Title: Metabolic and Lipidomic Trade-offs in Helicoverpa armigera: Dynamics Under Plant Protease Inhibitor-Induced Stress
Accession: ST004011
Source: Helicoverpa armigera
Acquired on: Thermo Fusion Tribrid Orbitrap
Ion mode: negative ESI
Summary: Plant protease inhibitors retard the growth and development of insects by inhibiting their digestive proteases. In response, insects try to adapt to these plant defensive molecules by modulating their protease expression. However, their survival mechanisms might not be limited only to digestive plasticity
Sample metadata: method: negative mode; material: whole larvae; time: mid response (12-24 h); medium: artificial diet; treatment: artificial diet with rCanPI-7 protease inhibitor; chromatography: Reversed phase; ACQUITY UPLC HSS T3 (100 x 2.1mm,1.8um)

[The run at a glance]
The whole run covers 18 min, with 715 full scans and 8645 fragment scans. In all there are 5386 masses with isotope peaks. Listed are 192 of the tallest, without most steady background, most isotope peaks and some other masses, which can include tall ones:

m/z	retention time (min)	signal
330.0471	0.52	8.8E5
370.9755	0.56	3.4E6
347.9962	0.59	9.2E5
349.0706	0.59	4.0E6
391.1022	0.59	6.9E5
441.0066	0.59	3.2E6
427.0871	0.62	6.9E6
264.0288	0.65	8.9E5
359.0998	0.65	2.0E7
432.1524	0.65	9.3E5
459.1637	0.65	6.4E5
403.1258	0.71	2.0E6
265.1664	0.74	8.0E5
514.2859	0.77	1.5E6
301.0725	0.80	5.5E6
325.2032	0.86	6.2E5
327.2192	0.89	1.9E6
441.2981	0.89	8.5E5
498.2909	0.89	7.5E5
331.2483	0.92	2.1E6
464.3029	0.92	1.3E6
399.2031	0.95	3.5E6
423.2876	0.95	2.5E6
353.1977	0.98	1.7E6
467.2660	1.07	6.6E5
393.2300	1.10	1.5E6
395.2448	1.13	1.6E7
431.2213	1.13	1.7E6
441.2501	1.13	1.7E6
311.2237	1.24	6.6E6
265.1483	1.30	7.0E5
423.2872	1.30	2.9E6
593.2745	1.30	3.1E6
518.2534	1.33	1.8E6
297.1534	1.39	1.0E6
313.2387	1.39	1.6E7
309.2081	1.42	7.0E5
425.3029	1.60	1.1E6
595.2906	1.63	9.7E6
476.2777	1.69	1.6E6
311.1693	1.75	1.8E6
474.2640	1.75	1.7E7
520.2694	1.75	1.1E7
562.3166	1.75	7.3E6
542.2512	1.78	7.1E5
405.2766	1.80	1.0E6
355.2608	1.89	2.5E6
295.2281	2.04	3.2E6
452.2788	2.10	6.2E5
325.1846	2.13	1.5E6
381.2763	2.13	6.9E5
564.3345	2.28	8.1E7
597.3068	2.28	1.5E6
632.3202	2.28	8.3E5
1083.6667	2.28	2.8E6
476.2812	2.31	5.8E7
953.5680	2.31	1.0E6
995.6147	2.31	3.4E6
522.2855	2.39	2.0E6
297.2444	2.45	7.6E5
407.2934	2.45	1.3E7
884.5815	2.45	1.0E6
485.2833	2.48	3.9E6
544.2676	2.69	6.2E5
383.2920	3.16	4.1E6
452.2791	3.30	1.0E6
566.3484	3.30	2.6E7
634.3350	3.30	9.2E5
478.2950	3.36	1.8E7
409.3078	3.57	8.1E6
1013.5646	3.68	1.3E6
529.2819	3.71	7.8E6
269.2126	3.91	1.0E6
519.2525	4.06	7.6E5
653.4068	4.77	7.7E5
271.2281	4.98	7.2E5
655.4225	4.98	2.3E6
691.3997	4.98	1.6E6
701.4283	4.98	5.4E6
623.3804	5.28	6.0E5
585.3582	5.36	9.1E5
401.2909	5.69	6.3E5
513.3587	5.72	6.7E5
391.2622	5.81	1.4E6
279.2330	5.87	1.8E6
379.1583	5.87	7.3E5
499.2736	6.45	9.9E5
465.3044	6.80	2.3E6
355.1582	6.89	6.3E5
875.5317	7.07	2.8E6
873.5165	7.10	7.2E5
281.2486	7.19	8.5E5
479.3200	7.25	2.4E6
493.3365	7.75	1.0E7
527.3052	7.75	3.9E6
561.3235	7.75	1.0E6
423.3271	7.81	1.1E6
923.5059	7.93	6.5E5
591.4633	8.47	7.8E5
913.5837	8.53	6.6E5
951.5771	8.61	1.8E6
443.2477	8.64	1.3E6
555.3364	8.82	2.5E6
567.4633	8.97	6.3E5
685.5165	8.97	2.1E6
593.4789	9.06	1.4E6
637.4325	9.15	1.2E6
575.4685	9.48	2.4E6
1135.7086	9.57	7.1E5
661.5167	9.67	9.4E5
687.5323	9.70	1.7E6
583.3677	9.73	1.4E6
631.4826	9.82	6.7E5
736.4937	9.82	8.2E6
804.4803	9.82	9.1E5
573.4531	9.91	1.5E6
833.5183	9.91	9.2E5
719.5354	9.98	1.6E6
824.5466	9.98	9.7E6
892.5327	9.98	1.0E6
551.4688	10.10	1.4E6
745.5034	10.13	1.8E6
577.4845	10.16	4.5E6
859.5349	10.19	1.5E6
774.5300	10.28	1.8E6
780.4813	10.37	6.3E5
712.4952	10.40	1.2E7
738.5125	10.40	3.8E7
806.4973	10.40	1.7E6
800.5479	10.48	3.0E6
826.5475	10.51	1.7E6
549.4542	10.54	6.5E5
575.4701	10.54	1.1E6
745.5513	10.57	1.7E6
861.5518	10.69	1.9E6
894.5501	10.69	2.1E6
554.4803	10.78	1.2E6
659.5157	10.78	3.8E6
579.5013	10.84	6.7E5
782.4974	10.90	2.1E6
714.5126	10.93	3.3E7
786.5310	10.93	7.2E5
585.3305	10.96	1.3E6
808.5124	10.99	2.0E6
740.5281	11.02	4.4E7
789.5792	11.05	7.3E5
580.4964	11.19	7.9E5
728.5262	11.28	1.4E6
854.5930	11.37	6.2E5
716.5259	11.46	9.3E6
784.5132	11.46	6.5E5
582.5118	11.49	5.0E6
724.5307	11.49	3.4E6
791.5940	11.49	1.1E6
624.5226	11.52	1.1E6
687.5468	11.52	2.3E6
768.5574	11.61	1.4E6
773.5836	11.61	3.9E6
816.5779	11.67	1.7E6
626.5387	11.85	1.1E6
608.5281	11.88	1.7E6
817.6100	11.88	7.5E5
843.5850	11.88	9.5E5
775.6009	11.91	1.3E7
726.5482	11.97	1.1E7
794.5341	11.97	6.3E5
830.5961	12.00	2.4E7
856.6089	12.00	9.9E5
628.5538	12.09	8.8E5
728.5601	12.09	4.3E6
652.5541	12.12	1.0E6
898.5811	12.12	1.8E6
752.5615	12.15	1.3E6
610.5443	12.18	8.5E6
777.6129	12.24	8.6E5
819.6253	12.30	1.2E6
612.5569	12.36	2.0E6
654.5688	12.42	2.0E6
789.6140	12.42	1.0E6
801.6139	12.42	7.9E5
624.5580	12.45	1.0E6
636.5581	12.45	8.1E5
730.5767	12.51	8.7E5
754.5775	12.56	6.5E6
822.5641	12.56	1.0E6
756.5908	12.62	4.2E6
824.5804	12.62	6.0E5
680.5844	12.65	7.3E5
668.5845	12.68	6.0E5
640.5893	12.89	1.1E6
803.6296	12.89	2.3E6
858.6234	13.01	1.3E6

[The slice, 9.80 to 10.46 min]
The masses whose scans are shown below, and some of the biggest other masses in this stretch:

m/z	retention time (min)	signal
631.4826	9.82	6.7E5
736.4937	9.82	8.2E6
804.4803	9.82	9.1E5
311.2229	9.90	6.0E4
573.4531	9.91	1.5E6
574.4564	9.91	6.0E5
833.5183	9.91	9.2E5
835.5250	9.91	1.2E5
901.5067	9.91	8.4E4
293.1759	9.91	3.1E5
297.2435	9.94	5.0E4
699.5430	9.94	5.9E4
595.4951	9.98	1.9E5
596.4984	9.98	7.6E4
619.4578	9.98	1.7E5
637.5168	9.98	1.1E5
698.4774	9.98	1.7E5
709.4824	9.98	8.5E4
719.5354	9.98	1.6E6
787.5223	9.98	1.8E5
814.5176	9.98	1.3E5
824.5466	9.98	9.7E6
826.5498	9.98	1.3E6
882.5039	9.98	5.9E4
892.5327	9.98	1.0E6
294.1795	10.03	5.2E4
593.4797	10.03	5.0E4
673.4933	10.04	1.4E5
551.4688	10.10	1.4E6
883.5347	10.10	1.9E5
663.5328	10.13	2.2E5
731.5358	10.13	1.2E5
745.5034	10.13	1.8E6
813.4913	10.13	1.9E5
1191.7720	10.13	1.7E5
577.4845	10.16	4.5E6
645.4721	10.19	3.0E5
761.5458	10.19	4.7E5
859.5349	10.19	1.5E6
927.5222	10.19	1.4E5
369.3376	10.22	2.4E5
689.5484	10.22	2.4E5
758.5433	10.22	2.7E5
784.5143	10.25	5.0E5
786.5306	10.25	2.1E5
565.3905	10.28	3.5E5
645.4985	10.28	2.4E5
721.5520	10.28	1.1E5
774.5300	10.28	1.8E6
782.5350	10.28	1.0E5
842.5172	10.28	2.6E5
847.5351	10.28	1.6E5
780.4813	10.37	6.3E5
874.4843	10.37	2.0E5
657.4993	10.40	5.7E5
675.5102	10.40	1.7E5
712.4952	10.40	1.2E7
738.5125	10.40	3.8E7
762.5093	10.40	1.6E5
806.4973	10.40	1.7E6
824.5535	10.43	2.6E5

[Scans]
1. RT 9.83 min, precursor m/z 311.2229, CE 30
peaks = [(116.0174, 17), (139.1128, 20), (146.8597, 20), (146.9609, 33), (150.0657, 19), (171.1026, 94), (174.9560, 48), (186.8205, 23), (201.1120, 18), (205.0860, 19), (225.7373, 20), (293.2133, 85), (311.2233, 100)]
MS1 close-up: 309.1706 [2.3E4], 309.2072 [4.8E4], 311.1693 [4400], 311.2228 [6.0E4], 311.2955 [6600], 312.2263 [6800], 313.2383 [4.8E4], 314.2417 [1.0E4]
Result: The ion is C18H31O4-. A better scan would help confirm this.

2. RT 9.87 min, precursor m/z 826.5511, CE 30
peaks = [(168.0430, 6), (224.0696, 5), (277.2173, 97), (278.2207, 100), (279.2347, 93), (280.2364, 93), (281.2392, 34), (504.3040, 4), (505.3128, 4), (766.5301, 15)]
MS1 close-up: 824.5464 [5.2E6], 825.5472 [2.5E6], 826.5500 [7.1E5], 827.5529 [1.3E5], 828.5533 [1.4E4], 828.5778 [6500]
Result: Best ion formula, uncertain: C45H79NO10P-. The selected precursor is its M+2 isotope peak.

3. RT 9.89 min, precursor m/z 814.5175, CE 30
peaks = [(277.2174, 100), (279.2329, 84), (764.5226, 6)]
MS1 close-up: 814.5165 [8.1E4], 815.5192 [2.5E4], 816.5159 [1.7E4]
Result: Likely formula C44H78NO8P ([M+Cl]-, ion C44H78ClNO8P-).
Peaks: m/z 279.2329 C18H31O2- | m/z 277.2174 C18H29O2-

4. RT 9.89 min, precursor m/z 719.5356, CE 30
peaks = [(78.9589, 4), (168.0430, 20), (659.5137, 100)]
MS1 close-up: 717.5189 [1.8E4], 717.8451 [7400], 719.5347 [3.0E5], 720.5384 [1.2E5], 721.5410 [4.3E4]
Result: Probably SM 32:1;O2, C37H75N2O6P, as [M+HCOO]-.
Peaks: m/z 659.5137 C36H72N2O6P- (C2H4O2 lost) | m/z 168.0430 C4H11NO4P- | m/z 78.9589 O3P-

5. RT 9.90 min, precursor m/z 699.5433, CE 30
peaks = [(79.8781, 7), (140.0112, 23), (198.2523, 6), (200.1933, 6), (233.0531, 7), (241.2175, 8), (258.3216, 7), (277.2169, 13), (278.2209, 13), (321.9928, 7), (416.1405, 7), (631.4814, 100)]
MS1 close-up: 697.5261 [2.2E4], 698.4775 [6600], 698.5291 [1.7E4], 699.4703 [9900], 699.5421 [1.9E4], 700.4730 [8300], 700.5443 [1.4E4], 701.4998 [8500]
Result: Losses from the precursor: C5H8 to 631.4814. Tentative formulas, best first: C39H76N2O6P-, score 0.36. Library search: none.

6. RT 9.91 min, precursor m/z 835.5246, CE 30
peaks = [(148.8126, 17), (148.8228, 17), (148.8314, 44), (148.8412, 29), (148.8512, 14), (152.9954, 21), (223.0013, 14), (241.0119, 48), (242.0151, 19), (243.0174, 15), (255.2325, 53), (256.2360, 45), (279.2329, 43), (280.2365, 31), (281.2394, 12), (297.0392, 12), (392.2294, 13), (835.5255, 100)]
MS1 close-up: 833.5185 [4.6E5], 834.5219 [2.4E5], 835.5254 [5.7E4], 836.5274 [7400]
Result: The ion is C43H78O13P-. The selected precursor is its M+2 isotope peak.

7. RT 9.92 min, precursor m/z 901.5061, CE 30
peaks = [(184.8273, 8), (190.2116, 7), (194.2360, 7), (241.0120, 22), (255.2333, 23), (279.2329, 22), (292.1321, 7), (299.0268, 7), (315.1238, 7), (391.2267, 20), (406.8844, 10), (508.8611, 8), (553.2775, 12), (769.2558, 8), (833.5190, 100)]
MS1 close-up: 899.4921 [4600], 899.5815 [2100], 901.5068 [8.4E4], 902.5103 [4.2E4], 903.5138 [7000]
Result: Probably PI 34:2, C43H79O13P, as [M-H+HCOONa]-. Another ion of the same compound would help confirm this.
Peaks: m/z 315.1238 C18H19O5- | m/z 279.2329 C18H31O2- | m/z 255.2333 C16H31O2-

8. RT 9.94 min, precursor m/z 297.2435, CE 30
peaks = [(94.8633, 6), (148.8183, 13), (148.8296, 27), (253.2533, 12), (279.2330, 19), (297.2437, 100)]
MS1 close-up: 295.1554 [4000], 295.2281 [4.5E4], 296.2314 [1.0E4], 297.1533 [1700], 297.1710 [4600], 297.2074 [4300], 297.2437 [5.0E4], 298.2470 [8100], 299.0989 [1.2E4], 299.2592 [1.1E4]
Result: The ion is C18H33O3-. May be an in-source fragment.

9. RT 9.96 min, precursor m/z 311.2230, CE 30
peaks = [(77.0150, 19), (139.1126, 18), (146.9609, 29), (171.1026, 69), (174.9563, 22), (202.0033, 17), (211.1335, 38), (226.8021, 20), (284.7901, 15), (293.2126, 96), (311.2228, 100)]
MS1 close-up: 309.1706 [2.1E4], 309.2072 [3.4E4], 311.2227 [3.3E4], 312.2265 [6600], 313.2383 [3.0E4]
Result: The ion is C18H31O4-. May be an in-source fragment.
Peaks: m/z 311.2228 C18H31O4- (precursor) | m/z 293.2126 C18H29O3- (H2O lost) | m/z 211.1335 C12H19O3- | m/z 171.1026 C9H15O3- | m/z 139.1126 C9H15O-

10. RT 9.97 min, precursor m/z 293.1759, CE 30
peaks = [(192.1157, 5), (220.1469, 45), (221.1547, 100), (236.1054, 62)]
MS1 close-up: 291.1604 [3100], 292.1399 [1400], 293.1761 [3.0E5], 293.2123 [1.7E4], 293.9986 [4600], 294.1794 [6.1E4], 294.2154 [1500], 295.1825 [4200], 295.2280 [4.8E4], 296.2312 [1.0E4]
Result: Level 4: C17H25O4-.
Peaks: m/z 236.1054 C13H16O4-• | m/z 221.1547 C14H21O2- (C3H4O2 lost) | m/z 220.1469 C14H20O2-•

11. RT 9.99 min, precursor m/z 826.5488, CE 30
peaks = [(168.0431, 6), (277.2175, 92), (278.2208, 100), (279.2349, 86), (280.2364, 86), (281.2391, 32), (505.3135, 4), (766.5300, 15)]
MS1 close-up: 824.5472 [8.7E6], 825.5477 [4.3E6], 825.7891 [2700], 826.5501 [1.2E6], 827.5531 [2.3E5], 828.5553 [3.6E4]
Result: Best ion formula, uncertain: C45H79NO10P-. The selected precursor is its M+2 isotope peak.

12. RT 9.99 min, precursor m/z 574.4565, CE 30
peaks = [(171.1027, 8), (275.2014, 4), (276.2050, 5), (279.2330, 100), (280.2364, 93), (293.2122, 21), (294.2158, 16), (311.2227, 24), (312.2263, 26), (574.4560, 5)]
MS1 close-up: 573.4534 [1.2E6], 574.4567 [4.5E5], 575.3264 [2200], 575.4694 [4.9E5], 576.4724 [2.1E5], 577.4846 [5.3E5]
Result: The ion is C36H61O5-. Class: Fatty Acyls. The selected precursor is its M+1 isotope peak.

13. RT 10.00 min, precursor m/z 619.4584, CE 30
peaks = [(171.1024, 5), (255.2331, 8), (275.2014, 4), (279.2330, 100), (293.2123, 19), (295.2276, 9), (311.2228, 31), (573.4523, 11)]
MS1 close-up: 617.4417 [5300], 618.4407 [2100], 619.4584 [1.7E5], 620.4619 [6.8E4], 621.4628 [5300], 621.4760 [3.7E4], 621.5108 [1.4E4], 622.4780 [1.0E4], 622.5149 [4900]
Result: The ion is C37H63O7-. Another ion of the same compound would help confirm this.
Peaks: m/z 573.4523 C36H61O5- (CH2O2 lost) | m/z 311.2228 C18H31O4- | m/z 295.2276 C18H31O3- | m/z 293.2123 C18H29O3- | m/z 279.2330 C18H31O2- | m/z 275.2014 C18H27O2- | m/z 255.2331 C16H31O2- | m/z 171.1024 C9H15O3-

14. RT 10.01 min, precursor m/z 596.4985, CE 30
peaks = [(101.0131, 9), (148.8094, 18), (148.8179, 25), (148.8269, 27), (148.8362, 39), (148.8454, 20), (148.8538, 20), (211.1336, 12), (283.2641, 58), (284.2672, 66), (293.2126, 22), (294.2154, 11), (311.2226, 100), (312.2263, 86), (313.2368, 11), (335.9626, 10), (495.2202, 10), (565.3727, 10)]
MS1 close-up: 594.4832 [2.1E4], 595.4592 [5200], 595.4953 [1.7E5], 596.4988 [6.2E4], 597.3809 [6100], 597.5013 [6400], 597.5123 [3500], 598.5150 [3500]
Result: The ion is C36H67O6-. The selected precursor is its M+1 isotope peak.

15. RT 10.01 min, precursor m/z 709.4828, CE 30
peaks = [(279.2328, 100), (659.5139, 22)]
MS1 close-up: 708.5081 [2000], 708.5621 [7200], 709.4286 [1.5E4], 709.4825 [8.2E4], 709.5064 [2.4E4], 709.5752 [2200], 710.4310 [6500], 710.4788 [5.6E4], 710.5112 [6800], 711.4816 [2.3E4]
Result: The ion is C40H70O8P-. A better scan would help confirm this.
Peaks: m/z 279.2328 C18H31O2-

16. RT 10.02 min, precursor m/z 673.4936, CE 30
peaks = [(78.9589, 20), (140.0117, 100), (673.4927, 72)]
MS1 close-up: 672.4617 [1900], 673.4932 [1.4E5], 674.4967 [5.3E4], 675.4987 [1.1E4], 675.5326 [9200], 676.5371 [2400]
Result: Probably PE-Cer 34:2;O3, C36H71N2O7P, as [M-H]-.
Peaks: m/z 673.4927 C36H70N2O7P- (precursor) | m/z 140.0117 C2H7NO4P- | m/z 78.9589 O3P-

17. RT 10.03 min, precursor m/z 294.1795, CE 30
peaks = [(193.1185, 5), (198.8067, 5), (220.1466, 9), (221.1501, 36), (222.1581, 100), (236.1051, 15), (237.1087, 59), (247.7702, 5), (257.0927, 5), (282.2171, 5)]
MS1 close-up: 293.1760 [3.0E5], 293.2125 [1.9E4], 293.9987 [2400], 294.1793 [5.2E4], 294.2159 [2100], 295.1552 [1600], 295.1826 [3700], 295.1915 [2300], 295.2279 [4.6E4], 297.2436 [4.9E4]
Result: The ion is C17H25O4-. The selected precursor is its M+1 isotope peak.

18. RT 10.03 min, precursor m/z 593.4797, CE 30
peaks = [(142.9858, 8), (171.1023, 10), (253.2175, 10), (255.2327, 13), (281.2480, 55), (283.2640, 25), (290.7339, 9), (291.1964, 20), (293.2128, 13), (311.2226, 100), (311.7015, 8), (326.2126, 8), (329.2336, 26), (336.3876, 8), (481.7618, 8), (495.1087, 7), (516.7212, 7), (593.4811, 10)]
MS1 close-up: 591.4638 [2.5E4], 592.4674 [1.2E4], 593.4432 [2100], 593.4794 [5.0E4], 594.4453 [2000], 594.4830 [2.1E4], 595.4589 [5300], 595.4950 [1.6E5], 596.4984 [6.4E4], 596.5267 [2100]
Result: The ion is C36H65O6-.
Peaks: m/z 593.4811 C36H65O6- (precursor) | m/z 329.2336 C18H33O5- | m/z 311.2226 C18H31O4- | m/z 293.2128 C18H29O3- | m/z 291.1964 C18H27O3- | m/z 283.2640 C18H35O2- | m/z 281.2480 C18H33O2- | m/z 255.2327 C16H31O2- | m/z 253.2175 C16H29O2- | m/z 171.1023 C9H15O3-

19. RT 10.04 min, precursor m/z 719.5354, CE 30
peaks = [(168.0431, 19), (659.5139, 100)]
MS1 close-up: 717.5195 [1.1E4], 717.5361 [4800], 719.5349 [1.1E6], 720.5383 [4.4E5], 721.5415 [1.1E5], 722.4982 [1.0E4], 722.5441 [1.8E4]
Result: Probably SM 32:1;O2, C37H75N2O6P, as [M+HCOO]-.
Peaks: m/z 659.5139 C36H72N2O6P- (C2H4O2 lost) | m/z 168.0431 C4H11NO4P-

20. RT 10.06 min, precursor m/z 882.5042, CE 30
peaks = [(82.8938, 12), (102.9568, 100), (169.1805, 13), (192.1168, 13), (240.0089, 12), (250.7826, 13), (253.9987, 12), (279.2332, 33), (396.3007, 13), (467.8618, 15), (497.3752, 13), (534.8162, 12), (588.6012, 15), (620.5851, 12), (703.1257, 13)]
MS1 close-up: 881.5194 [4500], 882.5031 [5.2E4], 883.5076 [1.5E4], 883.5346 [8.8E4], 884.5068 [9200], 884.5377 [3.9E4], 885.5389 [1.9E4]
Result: Best ion formula, uncertain: C45H79ClNNaO10P-. Another ion of the same compound would help confirm this.
Peaks: m/z 620.5851 C42H77NaO-• | m/z 279.2332 C18H31O2-

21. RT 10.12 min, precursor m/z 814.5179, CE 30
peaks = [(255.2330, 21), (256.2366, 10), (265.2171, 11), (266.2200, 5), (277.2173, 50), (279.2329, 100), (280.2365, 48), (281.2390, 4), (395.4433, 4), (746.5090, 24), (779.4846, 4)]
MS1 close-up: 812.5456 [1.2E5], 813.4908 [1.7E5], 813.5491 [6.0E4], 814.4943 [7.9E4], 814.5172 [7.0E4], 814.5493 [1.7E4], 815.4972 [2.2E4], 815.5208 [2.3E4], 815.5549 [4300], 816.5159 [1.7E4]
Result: Likely formula C44H78NO8P ([M+Cl]-, ion C44H78ClNO8P-). A better scan would help confirm this. The spectrum may be mixed.
Peaks: m/z 279.2329 C18H31O2- | m/z 277.2173 C18H29O2- | m/z 265.2171 C17H29O2- | m/z 255.2330 C16H31O2-

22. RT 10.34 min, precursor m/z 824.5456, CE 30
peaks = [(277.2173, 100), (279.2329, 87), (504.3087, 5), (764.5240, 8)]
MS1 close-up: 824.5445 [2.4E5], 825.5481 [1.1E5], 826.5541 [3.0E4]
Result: This mass peaks at the same time as that of scan 3, and the two masses fit one molecule, C44H78NO8P, as [M+Cl]- there and [M+HCOO]- here. phosphatidylcholine; PC 18:2_18:3; C44H78NO8P; [M+HCOO]-. Double-bond positions are not determined.
Peaks: m/z 764.5240 C43H75NO8P- (C2H4O2 lost) | m/z 504.3087 C25H47NO7P- | m/z 279.2329 C18H31O2- | m/z 277.2173 C18H29O2-

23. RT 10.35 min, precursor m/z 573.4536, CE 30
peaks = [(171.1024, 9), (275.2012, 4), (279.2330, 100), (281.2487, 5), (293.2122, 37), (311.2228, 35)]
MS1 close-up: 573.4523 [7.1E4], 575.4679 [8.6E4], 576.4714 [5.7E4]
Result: The ion is C36H61O5-.
Peaks: m/z 311.2228 C18H31O4- | m/z 293.2122 C18H29O3- | m/z 281.2487 C18H33O2- | m/z 279.2330 C18H31O2- | m/z 275.2012 C18H27O2- | m/z 171.1024 C9H15O3-

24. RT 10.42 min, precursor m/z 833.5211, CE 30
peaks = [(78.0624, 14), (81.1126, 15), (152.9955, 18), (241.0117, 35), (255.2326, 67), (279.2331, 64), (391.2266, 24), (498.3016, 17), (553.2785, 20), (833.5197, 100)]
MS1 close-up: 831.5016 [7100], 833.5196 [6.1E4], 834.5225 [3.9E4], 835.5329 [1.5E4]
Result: This mass peaks at the same time as that of scan 7, and the two masses fit one molecule, C43H79O13P, as [M-H+HCOONa]- there and [M-H]- here. Fragments are those of a phosphatidylinositol. Mass fits PI 16:0_18:2, C43H79O13P, as [M-H]-.
Peaks: m/z 833.5197 C43H78O13P- (precursor) | m/z 553.2785 C25H46O11P- | m/z 279.2331 C18H31O2- | m/z 255.2326 C16H31O2- | m/z 241.0117 C6H10O8P- | m/z 152.9955 C3H6O5P-

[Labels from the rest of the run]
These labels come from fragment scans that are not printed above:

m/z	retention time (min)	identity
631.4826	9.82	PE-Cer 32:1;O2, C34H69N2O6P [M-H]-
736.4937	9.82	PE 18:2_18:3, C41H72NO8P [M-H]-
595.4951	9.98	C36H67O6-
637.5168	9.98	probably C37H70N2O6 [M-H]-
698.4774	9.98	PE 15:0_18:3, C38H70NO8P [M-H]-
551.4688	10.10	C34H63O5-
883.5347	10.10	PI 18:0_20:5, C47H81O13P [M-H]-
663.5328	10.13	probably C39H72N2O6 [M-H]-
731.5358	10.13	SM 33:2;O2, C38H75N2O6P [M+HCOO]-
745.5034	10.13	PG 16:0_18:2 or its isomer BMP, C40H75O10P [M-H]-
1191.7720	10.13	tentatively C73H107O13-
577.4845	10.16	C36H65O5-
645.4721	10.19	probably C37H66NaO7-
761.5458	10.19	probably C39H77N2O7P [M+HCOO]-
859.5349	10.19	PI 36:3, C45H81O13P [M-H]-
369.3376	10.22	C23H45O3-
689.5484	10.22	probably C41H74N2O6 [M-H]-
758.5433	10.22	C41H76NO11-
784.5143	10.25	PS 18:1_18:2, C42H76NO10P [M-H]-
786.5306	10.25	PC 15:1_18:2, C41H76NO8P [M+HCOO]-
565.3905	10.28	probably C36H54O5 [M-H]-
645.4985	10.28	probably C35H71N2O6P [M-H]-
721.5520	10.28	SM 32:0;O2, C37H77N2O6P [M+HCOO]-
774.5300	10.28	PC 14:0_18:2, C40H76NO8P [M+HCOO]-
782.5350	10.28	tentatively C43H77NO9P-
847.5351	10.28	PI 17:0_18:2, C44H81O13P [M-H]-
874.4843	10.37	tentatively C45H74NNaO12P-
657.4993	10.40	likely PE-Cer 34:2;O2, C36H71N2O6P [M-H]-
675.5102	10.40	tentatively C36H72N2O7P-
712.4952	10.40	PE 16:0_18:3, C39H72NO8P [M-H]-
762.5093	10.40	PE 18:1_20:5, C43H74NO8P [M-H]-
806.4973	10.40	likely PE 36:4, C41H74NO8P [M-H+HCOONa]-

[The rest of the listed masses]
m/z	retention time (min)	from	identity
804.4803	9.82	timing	probably [M-H+HCOONa]- of the molecule that gives 736.4937 (PE 18:2_18:3)
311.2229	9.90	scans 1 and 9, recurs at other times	probably C18H31O4- (perhaps background, or a peak's tail)
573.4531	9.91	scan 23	C36H61O5-
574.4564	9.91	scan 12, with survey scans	probably an isotope peak of 573.4531
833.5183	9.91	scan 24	PI 16:0_18:2, C43H79O13P [M-H]-
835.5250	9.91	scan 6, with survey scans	probably an isotope peak of 833.5183
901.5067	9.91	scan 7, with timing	probably [M-H+HCOONa]- of the molecule that gives 833.5183 (PI 16:0_18:2)
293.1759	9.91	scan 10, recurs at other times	C17H25O4- (perhaps background, or a peak's tail)
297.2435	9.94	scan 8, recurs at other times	probably C18H33O3- (perhaps background, or a peak's tail)
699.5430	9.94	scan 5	unknown
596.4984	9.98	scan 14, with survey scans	probably an isotope peak of 595.4951
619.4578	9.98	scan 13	probably C37H63O7-
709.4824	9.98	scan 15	probably C40H70O8P-
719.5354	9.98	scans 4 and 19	likely SM 32:1;O2, C37H75N2O6P [M+HCOO]-
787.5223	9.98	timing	probably [M+HCOO+HCOONa]- of the molecule that gives 719.5354 (likely SM 32:1;O2)
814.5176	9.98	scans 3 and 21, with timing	probably [M+Cl]- of the molecule that gives 824.5466 (PC 18:2_18:3)
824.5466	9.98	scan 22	PC 18:2_18:3, C44H78NO8P [M+HCOO]-
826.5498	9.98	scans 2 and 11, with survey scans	probably an isotope peak of 824.5466
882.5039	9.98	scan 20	tentatively C45H79ClNNaO10P-
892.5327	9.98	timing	probably [M+HCOO+HCOONa]- of the molecule that gives 824.5466 (PC 18:2_18:3)
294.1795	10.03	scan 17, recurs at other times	perhaps an isotope peak of C17H25O4- (perhaps background, or a peak's tail)
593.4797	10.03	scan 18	C36H65O6-
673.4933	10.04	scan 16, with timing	likely PE-Cer 34:2;O3, C36H71N2O7P [M-H]-, though it may just be [M+Cl]- of the molecule that gives 637.5168 (C37H70N2O6)
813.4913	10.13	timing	probably [M-H+HCOONa]- of the molecule that gives 745.5034 (PG 16:0_18:2 or its isomer BMP)
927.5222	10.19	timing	probably [M-H+HCOONa]- of the molecule that gives 859.5349 (PI 36:3)
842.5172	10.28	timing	probably [M+HCOO+HCOONa]- of the molecule that gives 774.5300 (PC 14:0_18:2)
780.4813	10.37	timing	probably [M-H+HCOONa]- of the molecule that gives 712.4952 (PE 16:0_18:3)
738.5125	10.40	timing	probably [M-H]- of the molecule that gives 806.4973 (likely PE 36:4)
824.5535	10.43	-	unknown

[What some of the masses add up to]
- At 9.82 min, 2 masses probably come from one molecule, PE 18:2_18:3 (C41H72NO8P): 736.4937 [M-H]- and 804.4803 [M-H+HCOONa]-.
- At 9.91 min, 2 masses probably come from one molecule, PI 16:0_18:2 (C43H79O13P): 833.5183 [M-H]- and 901.5067 [M-H+HCOONa]-.
- At 9.98 min, 3 masses probably come from one molecule, PC 18:2_18:3 (C44H78NO8P): 824.5466 [M+HCOO]-, 814.5176 [M+Cl]- and 892.5327 [M+HCOO+HCOONa]-.
- At 9.98 min, 2 masses probably come from one molecule, likely SM 32:1;O2 (C37H75N2O6P): 719.5354 [M+HCOO]- and 787.5223 [M+HCOO+HCOONa]-.
- At 10.13 min, 2 masses probably come from one molecule, PG 16:0_18:2 or its isomer BMP (C40H75O10P): 745.5034 [M-H]- and 813.4913 [M-H+HCOONa]-.
- At 10.19 min, 2 masses probably come from one molecule, PI 36:3 (C45H81O13P): 859.5349 [M-H]- and 927.5222 [M-H+HCOONa]-.
- At 10.28 min, 2 masses probably come from one molecule, PC 14:0_18:2 (C40H76NO8P): 774.5300 [M+HCOO]- and 842.5172 [M+HCOO+HCOONa]-.
- At 10.40 min, 2 masses probably come from one molecule, PE 16:0_18:3 (C39H72NO8P): 712.4952 [M-H]- and 780.4813 [M-H+HCOONa]-.
- At 10.40 min, 2 masses probably come from one molecule, likely PE 36:4 (C41H74NO8P): 806.4973 [M-H+HCOONa]- and 738.5125 [M-H]-.